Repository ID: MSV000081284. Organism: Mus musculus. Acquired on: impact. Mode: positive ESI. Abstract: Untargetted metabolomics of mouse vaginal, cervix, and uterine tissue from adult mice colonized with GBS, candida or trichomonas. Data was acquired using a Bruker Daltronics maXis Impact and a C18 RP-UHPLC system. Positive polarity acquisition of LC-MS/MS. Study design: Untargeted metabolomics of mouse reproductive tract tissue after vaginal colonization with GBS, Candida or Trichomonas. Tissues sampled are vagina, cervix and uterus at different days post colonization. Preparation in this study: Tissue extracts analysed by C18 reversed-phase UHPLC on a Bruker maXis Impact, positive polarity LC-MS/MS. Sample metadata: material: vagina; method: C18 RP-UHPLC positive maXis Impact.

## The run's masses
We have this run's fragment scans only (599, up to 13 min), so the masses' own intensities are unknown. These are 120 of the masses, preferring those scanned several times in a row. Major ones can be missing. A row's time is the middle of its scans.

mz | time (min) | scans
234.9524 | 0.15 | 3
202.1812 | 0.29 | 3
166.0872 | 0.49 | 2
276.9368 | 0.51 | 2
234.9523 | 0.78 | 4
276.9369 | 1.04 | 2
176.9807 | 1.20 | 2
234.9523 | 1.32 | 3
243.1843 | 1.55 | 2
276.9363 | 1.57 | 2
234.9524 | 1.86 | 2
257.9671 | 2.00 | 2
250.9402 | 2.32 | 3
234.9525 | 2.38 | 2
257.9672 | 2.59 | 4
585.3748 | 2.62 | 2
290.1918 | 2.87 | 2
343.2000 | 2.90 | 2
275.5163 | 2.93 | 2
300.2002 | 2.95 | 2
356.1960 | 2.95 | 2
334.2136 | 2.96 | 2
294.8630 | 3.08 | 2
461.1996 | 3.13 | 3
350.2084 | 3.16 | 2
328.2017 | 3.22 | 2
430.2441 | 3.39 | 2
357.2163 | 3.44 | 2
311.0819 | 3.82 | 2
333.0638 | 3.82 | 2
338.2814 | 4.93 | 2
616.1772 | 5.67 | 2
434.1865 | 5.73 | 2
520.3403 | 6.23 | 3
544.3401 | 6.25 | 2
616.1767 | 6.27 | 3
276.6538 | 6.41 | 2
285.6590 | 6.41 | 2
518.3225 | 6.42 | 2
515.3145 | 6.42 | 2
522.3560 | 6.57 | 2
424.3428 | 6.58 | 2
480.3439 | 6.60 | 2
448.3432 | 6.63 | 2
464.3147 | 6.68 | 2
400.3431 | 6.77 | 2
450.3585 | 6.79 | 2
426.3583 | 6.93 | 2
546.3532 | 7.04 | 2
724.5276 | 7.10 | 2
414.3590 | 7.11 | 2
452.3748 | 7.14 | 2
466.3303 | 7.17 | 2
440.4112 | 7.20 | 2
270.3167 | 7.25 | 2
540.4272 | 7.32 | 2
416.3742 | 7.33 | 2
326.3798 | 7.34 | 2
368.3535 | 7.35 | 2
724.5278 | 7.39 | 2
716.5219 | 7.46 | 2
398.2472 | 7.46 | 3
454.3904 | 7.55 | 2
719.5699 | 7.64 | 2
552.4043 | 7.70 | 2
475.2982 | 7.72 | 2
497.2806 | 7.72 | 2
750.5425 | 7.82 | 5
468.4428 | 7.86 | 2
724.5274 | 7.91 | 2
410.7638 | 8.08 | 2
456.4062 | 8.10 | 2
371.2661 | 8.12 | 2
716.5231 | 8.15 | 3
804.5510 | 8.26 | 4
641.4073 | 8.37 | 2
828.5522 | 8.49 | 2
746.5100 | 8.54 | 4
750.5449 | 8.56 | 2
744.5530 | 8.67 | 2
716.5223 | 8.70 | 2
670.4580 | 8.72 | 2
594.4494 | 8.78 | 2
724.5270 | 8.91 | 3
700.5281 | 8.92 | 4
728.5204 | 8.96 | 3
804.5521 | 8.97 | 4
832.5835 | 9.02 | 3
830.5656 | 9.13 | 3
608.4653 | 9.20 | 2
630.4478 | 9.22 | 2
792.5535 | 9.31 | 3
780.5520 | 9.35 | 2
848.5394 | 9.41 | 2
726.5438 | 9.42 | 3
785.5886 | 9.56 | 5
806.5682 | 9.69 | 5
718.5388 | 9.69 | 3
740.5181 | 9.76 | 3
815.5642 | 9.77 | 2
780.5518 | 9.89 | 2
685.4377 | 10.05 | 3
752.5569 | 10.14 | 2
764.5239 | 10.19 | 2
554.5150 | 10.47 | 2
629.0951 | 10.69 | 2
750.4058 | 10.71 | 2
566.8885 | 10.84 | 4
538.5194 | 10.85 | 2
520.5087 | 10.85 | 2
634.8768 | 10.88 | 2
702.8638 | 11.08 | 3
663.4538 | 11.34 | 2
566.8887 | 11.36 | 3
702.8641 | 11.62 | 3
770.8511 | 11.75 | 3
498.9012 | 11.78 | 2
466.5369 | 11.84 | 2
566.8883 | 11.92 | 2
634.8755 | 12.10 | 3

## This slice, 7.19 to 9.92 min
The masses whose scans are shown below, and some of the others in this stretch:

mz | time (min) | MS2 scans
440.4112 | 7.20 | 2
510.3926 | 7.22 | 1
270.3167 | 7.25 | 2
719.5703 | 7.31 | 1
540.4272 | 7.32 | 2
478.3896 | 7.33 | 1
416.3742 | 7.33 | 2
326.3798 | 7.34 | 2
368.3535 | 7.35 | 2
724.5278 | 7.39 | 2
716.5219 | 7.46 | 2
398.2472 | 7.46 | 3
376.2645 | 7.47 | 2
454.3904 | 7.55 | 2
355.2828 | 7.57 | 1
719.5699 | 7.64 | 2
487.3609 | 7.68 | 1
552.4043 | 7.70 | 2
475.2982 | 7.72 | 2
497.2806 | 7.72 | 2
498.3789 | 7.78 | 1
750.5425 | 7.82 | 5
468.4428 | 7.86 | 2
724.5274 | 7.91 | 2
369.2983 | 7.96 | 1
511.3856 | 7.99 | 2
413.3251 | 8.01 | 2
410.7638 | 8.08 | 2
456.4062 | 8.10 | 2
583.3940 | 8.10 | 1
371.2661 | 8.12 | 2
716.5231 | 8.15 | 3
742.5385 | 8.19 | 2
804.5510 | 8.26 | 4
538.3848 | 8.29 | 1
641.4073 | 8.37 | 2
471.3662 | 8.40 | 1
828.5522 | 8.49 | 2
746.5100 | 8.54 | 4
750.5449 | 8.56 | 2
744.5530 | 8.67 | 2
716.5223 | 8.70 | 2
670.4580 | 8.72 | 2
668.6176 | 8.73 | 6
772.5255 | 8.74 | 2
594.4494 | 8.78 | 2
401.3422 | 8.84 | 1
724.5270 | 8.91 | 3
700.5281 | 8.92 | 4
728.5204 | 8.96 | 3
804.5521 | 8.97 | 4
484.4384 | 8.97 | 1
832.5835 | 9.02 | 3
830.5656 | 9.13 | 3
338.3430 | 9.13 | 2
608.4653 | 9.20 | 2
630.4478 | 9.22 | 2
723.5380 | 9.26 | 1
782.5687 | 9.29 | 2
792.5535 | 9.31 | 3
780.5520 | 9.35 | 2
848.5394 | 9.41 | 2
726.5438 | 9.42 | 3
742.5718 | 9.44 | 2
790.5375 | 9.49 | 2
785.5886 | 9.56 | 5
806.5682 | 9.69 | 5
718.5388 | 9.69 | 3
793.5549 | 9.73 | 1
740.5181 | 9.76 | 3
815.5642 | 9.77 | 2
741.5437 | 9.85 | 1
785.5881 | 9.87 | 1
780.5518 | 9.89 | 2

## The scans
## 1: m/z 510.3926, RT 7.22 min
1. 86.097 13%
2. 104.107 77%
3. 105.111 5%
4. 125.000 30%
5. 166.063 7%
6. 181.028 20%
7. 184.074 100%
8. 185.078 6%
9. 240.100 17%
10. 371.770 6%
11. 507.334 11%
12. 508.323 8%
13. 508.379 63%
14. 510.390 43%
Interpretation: Ion C26H57NO6P+, likely [M+H]+ of C26H56NO6P; structure open. Estimated probability 0.97. Likely class: Glycerophospholipids.
Peak formulas, by exact mass:
  86.097 C5H12N+
  104.107 C5H14NO+
  125.000 C2H6O4P+
  166.063 C5H13NO3P+
  184.074 C5H15NO4P+
  240.100 C8H19NO5P+
  510.390 C26H57NO6P+ (precursor)

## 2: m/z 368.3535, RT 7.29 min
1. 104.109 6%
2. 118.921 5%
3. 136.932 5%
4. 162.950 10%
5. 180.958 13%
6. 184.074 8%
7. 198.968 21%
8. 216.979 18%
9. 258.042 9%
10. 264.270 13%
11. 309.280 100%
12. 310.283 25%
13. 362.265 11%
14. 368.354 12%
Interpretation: Ion formula C23H46NO2+; adduct and structure open. Estimated probability 0.91.
Peak formulas, by exact mass:
  264.270 C18H34N+
  309.280 C20H37O2+
  368.354 C23H46NO2+ (precursor)

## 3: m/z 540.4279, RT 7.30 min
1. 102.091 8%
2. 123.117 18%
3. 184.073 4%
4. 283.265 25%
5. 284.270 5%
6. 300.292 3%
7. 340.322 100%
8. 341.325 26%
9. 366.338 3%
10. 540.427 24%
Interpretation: Ion C31H58NO6+, likely [M+H]+ of C31H57NO6; structure open. Estimated probability 0.81. Likely class: Fatty Acyls.
Chance of each structure for C31H57NO6 [M+H]+:
  CCCCCCCCCCCCCCCC(=O)OCCN1C(C)(C)CC(OC(=O)CCC(=O)O)CC1(C)C (in silico) (0.23)
  other (0.77)
Peak formulas, by exact mass:
  102.091 C5H12NO+
  123.117 C9H15+
  283.265 C18H35O2+
  340.322 C21H42NO2+
  540.427 C31H58NO6+ (precursor)

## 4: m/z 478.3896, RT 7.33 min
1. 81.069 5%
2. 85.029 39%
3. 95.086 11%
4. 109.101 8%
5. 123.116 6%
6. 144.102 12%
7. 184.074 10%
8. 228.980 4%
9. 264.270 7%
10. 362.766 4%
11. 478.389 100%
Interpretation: Ion formula C29H52NO4+; adduct and structure open. Estimated probability 1.00. Likely class: Fatty Acyls.
Peak formulas, by exact mass:
  85.029 C4H5O2+
  95.086 C7H11+
  109.101 C8H13+
  144.102 C7H14NO2+
  264.270 C18H34N+
  478.389 C29H52NO4+ (precursor)

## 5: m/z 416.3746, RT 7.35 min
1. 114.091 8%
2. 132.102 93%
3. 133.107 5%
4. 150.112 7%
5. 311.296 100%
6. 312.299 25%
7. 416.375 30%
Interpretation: [M+H]+ of C24H49NO4; a weak lead is CCCCCCCCCCCCCCCCCC(=O)OCCN(CCO)CCO or something close to it. Estimated probability 0.62. Likely class: Fatty Acyls.
Peak formulas, by exact mass:
  114.091 C6H12NO+
  132.102 C6H14NO2+
  150.112 C6H16NO3+
  311.296 C20H39O2+
  416.375 C24H50NO4+ (precursor)

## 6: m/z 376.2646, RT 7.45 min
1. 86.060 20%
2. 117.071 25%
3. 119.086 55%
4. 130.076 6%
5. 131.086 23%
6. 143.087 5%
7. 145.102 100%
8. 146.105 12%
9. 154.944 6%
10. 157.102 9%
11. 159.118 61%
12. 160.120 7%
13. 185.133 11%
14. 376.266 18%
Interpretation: Ion C26H34NO+, likely [M+H]+ of C26H33NO; structure open. Estimated probability 0.87.
Peak formulas, by exact mass:
  86.060 C4H8NO+
  117.071 C9H9+
  119.086 C9H11+
  131.086 C10H11+
  145.102 C11H13+
  157.102 C12H13+
  159.118 C12H15+
  185.133 C14H17+
  376.266 C26H34NO+ (precursor)

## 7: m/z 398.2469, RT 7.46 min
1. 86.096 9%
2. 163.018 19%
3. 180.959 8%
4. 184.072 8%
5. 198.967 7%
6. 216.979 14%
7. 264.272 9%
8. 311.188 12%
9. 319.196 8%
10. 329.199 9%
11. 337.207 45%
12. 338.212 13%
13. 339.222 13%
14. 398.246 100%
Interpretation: Elutes with scan 6, and together they fit one molecule, C26H33NO, as [M+H]+ there and [M+Na]+ here. The ion is then C26H33NNaO+.

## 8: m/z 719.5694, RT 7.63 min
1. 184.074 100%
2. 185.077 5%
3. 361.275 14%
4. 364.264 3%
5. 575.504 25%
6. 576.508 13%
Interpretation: Ion C39H80N2O7P+, likely [M+H]+ of C39H79N2O7P; structure open. Estimated probability 0.78.
Peak formulas, by exact mass:
  184.074 C5H15NO4P+
  361.275 C23H37O3+

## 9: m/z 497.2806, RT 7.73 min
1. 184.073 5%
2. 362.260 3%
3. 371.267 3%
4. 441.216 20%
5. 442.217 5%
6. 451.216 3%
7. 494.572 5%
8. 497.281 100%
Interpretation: [M+H]+ of C24H40N4O5S; best candidate, uncertain: Cc1c(C)c(S(=O)(=O)NC(N)=NCCCC(N)C(=O)OC(C)(C)C)c(C)c2c1OC(C)(C)CC2. This scan alone may not settle the call. Estimated probability 0.53.
Chance of each structure for C24H40N4O5S [M+H]+:
  Cc1c(C)c(S(=O)(=O)NC(N)=NCCCC(N)C(=O)OC(C)(C)C)c(C)c2c1OC(C)(C)CC2 (0.53)
  other (0.47)
Peak formulas, by exact mass:
  371.267 C18H35N4O4+
  441.216 C20H33N4O5S+
  451.216 C22H33N3O5S+•
  497.281 C24H41N4O5S+ (precursor)

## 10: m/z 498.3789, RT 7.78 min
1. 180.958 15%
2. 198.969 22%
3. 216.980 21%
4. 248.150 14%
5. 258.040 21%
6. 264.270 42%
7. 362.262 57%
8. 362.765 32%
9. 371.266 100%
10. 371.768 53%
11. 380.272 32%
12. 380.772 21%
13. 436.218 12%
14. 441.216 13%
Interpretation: Formula: undetermined. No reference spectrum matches.

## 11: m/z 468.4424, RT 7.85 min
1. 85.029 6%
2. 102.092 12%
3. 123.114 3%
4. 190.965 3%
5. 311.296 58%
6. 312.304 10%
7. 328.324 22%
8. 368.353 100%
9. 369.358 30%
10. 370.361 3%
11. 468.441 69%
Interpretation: [M+H]+ of C29H57NO3; a weak lead is CCCCCCCCCCCCCCCCCC(=O)OCCN1C(C)(C)CC(O)CC1(C)C or something close to it. Estimated probability 0.63.
Peak formulas, by exact mass:
  85.029 C4H5O2+
  102.092 C5H12NO+
  311.296 C20H39O2+
  368.353 C23H46NO2+
  468.441 C29H58NO3+ (precursor)

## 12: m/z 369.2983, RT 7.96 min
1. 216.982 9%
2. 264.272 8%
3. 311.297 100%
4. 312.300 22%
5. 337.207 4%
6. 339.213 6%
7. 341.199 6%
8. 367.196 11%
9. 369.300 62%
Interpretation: Ranked ion formulas (unconfirmed): C22H41O4+ 0.14. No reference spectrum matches.

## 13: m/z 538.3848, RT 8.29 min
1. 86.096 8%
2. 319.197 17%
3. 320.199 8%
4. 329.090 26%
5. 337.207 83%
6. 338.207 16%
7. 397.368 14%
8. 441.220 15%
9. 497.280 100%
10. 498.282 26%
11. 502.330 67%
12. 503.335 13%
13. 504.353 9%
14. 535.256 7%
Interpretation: Ion formula probably C27H57NO7P+. This scan alone may not settle the call. Much of the strong signal is not assigned to this ion.

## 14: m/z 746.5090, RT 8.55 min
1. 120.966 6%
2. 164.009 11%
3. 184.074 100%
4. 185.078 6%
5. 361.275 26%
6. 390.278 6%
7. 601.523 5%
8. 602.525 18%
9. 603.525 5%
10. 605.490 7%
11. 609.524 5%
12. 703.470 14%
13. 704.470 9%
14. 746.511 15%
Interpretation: Ion formula probably C41H74NNaO7P+. Estimated probability 0.59.
Peak formulas, by exact mass:
  164.009 C2H8NNaO4P+
  361.275 C23H37O3+
  601.523 C39H69O4+
  605.490 C39H66NaO3+
  609.524 C39H70NaO3+
  703.470 C39H69NaO7P+
  746.511 C41H74NNaO7P+ (precursor)

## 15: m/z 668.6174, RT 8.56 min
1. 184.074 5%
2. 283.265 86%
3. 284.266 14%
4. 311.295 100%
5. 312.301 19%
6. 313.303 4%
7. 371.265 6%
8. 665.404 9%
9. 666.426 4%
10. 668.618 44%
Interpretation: Ranked ion formulas (unconfirmed): C41H82NO5+ 0.43. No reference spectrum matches.

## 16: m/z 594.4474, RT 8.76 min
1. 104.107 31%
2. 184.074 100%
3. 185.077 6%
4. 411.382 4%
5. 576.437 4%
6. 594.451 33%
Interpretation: Fragments are those of a lysophosphatidylcholine. Mass fits LPC 23:0, C31H64NO7P, as [M+H]+.
Peak formulas, by exact mass:
  104.107 C5H14NO+
  184.074 C5H15NO4P+
  594.451 C31H65NO7P+ (precursor)

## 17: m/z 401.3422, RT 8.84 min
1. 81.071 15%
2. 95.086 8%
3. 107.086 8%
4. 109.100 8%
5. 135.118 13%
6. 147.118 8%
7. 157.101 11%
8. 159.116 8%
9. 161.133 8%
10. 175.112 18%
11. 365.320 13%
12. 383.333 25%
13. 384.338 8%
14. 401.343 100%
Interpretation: C27H44O2, [M+H]+: 7-Oxocholesterol or an isomer (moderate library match). C12=CC(=O)C3C(CCC4(C)C(C(C)CCCC(C)C)CCC34)C1(C)CCC(O)C2 Could also be Calcidiol (C=C1CCC(O)CC1=CC=C1CCCC2(C)C1CCC2C(C)CCCC(C)(C)O).
Peak formulas, by exact mass:
  81.071 C6H9+
  95.086 C7H11+
  107.086 C8H11+
  135.118 C10H15+
  147.118 C11H15+
  157.101 C12H13+
  175.112 C12H15O+
  365.320 C27H41+
  383.333 C27H43O+
  401.343 C27H45O2+ (precursor)

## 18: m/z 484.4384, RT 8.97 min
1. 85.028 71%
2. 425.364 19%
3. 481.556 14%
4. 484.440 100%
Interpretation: Ion formula C29H58NO4+; adduct and structure open. Estimated probability 0.95. Likely class: Fatty Acyls.
Peak formulas, by exact mass:
  85.028 C4H5O2+
  425.364 C26H49O4+
  484.440 C29H58NO4+ (precursor)

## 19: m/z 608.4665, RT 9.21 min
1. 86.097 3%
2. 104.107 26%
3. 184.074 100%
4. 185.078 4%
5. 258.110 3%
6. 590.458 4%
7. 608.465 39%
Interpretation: Level 3: LPC 24:0 | C32H66NO7P | [M+H]+.
Peak formulas, by exact mass:
  104.107 C5H14NO+
  184.074 C5H15NO4P+
  590.458 C32H65NO6P+
  608.465 C32H67NO7P+ (precursor)

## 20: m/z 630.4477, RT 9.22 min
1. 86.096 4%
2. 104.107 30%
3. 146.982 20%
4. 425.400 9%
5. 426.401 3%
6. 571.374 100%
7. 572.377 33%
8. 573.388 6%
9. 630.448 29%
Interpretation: Elutes with scan 19, and together they fit one molecule, C32H66NO7P, as [M+H]+ there and [M+Na]+ here. Probably LPC 24:0, C32H66NO7P, as [M+Na]+. Estimated probability 0.79.
Peak formulas, by exact mass:
  86.096 C5H12N+
  104.107 C5H14NO+
  146.982 C2H5NaO4P+
  425.400 C27H53O3+
  571.374 C29H57NaO7P+
  573.388 C29H59NaO7P+
  630.448 C32H66NNaO7P+ (precursor)

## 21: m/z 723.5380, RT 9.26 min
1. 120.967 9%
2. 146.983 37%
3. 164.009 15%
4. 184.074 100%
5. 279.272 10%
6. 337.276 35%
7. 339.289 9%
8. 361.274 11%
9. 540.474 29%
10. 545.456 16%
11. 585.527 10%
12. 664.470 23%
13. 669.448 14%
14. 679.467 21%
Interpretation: Ion formula probably C39H77N2NaO6P+. Estimated probability 0.80. Likely class: Sphingolipids.
Peak formulas, by exact mass:
  146.983 C2H5NaO4P+
  164.009 C2H8NNaO4P+
  664.470 C36H68NNaO6P+

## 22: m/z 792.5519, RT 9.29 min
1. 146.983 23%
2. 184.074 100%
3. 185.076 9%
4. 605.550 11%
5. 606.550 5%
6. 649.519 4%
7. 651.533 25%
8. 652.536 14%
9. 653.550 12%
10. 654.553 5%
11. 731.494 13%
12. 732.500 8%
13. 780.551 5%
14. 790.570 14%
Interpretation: Ion formula probably C45H79NO8P+. This scan alone may not settle the call. Estimated probability 0.79.
Peak formulas, by exact mass:
  184.074 C5H15NO4P+
  605.550 C39H73O4+
  606.550 C38H72NO4+
  653.550 C43H73O4+
  731.494 C42H70NO7P+•
  732.500 C42H71NO7P+

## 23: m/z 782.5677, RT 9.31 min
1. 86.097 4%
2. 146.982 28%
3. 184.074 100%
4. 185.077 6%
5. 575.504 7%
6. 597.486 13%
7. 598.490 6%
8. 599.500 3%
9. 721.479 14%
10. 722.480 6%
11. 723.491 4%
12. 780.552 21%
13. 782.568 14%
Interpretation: Ion formula probably C44H81NO8P+. Estimated probability 0.70. Likely class: Glycerophospholipids.
Peak formulas, by exact mass:
  86.097 C5H12N+
  184.074 C5H15NO4P+
  575.504 C37H67O4+
  782.568 C44H81NO8P+ (precursor)

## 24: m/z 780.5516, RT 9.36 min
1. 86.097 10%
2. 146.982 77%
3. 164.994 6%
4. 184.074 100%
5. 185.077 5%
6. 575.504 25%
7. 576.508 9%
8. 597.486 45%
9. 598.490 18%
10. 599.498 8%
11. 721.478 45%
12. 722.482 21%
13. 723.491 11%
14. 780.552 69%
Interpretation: Ion formula probably C42H80NNaO8P+. Estimated probability 0.62. Likely class: Glycerophospholipids.
Peak formulas, by exact mass:
  86.097 C5H12N+
  146.982 C2H5NaO4P+
  164.994 C2H7NaO5P+
  721.478 C39H71NaO8P+
  723.491 C39H73NaO8P+
  780.552 C42H80NNaO8P+ (precursor)

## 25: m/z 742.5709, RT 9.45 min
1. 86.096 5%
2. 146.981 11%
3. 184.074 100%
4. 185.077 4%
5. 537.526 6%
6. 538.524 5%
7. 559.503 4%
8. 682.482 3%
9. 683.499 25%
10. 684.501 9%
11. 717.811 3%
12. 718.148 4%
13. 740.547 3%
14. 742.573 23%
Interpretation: Probably PC O-34:3, C42H80NO7P, as [M+H]+. Estimated probability 0.76.
Peak formulas, by exact mass:
  86.096 C5H12N+
  184.074 C5H15NO4P+
  537.526 C35H69O3+
  742.573 C42H81NO7P+ (precursor)

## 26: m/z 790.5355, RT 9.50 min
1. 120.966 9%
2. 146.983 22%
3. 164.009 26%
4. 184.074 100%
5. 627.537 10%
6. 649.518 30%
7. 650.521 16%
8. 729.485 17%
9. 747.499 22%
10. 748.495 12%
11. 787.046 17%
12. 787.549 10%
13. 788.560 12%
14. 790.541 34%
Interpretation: Ion formula probably C45H77NO8P+. This scan alone may not settle the call. Estimated probability 0.58.
Peak formulas, by exact mass:
  184.074 C5H15NO4P+
  627.537 C41H71O4+
  729.485 C43H70O7P+
  747.499 C43H72O8P+
  748.495 C42H71NO8P+
  790.541 C45H77NO8P+ (precursor)

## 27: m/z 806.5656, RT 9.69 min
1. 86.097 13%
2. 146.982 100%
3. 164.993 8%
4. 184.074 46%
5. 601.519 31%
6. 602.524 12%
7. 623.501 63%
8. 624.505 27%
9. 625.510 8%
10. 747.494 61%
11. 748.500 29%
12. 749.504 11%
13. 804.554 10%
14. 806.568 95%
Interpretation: Ion formula probably C44H82NNaO8P+. Estimated probability 0.74. Likely class: Glycerophospholipids.
Peak formulas, by exact mass:
  86.097 C5H12N+
  146.982 C2H5NaO4P+
  164.993 C2H7NaO5P+
  747.494 C41H73NaO8P+
  806.568 C44H82NNaO8P+ (precursor)

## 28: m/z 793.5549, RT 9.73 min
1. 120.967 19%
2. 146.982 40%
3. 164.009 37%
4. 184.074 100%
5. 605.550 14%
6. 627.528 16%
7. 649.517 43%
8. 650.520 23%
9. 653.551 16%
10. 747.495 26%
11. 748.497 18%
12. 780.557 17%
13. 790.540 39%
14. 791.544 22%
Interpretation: Losses from the precursor: C2H7N to 748.497. Formula: undetermined. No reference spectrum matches.

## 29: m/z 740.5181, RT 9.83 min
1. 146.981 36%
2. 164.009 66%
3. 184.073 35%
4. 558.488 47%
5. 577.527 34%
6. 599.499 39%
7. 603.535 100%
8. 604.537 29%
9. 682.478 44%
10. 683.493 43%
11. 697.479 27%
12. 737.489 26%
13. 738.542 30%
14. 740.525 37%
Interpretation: Ion formula probably C41H75NO8P+. Estimated probability 0.80.
Peak formulas, by exact mass:
  184.073 C5H15NO4P+
  558.488 C36H64NO3+
  577.527 C40H67NO+•
  603.535 C39H71O4+
  683.493 C38H70NO7P+•
  697.479 C39H70O8P+
  740.525 C41H75NO8P+ (precursor)

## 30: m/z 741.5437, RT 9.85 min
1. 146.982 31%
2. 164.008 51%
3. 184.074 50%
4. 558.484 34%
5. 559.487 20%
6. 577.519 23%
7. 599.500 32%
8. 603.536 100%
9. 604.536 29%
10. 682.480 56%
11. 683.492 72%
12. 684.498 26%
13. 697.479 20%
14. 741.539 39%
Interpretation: Formula: undetermined. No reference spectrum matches.

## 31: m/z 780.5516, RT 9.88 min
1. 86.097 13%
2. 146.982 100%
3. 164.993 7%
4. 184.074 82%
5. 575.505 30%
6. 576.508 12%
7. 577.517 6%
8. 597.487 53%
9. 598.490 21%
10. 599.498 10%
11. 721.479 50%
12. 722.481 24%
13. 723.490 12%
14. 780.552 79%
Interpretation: A weak lead: PC 34:2, C42H80NO8P, [M+Na]+. Estimated probability 0.52.
Peak formulas, by exact mass:
  86.097 C5H12N+
  146.982 C2H5NaO4P+
  164.993 C2H7NaO5P+
  721.479 C39H71NaO8P+
  780.552 C42H80NNaO8P+ (precursor)

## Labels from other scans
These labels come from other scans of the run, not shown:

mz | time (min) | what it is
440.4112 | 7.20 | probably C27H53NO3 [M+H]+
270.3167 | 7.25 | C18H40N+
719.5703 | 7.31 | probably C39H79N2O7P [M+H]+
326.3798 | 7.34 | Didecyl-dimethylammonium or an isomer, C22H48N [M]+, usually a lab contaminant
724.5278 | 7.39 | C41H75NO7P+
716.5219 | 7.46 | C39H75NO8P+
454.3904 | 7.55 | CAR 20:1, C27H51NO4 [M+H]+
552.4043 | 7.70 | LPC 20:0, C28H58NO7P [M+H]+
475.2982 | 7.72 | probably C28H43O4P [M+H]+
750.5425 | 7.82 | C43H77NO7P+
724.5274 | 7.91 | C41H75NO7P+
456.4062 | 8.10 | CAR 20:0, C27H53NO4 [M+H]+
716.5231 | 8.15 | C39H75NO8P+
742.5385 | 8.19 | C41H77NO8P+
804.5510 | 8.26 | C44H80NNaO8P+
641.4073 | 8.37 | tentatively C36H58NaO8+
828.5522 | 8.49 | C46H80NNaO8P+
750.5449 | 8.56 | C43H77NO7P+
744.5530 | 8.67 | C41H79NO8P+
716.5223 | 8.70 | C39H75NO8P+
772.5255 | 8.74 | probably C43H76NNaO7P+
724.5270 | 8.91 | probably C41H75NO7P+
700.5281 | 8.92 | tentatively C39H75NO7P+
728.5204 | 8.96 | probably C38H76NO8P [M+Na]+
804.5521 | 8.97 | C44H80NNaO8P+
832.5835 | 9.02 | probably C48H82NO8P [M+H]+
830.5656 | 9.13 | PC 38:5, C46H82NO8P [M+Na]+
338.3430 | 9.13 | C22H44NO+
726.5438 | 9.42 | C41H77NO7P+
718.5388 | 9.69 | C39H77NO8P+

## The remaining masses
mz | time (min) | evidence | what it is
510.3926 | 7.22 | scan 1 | probably C26H56NO6P [M+H]+
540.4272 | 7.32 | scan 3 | probably C31H57NO6 [M+H]+
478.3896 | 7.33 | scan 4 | C29H52NO4+
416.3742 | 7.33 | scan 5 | tentatively CCCCCCCCCCCCCCCCCC(=O)OCCN(CCO)CCO or an isomer, C24H49NO4 [M+H]+, usually a lab contaminant
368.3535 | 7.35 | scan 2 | C23H46NO2+
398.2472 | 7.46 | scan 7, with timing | probably [M+Na]+ of the molecule that gives 376.2645 (C26H33NO)
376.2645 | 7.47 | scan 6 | probably C26H33NO [M+H]+
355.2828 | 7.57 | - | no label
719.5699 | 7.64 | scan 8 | probably C39H79N2O7P [M+H]+
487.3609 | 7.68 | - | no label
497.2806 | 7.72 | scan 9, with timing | tentatively Cc1c(C)c(S(=O)(=O)NC(N)=NCCCC(N)C(=O)OC(C)(C)C)c(C)c2c1OC(C)(C)CC2, C24H40N4O5S [M+H]+, though it may just be [M+Na]+ of the molecule that gives 475.2982 (C28H43O4P)
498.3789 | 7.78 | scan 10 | no label
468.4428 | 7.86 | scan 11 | tentatively CCCCCCCCCCCCCCCCCC(=O)OCCN1C(C)(C)CC(O)CC1(C)C or an isomer, C29H57NO3 [M+H]+, usually a lab contaminant
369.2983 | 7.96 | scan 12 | no label
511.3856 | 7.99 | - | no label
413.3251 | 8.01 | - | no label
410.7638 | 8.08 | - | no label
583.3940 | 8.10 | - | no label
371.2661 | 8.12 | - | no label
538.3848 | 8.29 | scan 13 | tentatively C27H57NO7P+ (the spectrum may be mixed)
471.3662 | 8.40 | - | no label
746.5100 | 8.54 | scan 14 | tentatively C41H74NNaO7P+
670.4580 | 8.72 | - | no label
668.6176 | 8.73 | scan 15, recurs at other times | no label (perhaps background, or a peak's tail)
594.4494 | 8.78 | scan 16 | LPC 23:0, C31H64NO7P [M+H]+
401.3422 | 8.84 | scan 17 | tentatively 7-Oxocholesterol or an isomer, C27H44O2 [M+H]+
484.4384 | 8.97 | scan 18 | C29H58NO4+
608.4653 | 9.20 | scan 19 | LPC 24:0, C32H66NO7P [M+H]+
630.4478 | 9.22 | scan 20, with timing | probably [M+Na]+ of the molecule that gives 608.4653 (LPC 24:0)
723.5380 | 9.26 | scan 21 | tentatively C39H77N2NaO6P+
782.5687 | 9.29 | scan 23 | tentatively C44H81NO8P+
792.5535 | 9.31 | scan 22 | tentatively C45H79NO8P+
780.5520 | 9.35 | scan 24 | tentatively C42H80NNaO8P+
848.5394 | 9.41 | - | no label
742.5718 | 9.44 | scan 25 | likely PC O-34:3, C42H80NO7P [M+H]+
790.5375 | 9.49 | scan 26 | tentatively C45H77NO8P+
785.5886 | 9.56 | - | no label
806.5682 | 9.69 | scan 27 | tentatively C44H82NNaO8P+
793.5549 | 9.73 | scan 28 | no label
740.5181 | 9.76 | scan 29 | tentatively C41H75NO8P+
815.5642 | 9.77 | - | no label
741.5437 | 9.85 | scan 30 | no label
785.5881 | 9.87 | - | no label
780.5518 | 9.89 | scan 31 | tentatively PC 34:2, C42H80NO8P [M+Na]+

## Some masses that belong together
- At 7.47 min, 2 masses probably come from one molecule, C26H33NO: 376.2645 [M+H]+ and 398.2472 [M+Na]+.
- At 9.20 min, 2 masses probably come from one molecule, LPC 24:0 (C32H66NO7P): 608.4653 [M+H]+ and 630.4478 [M+Na]+.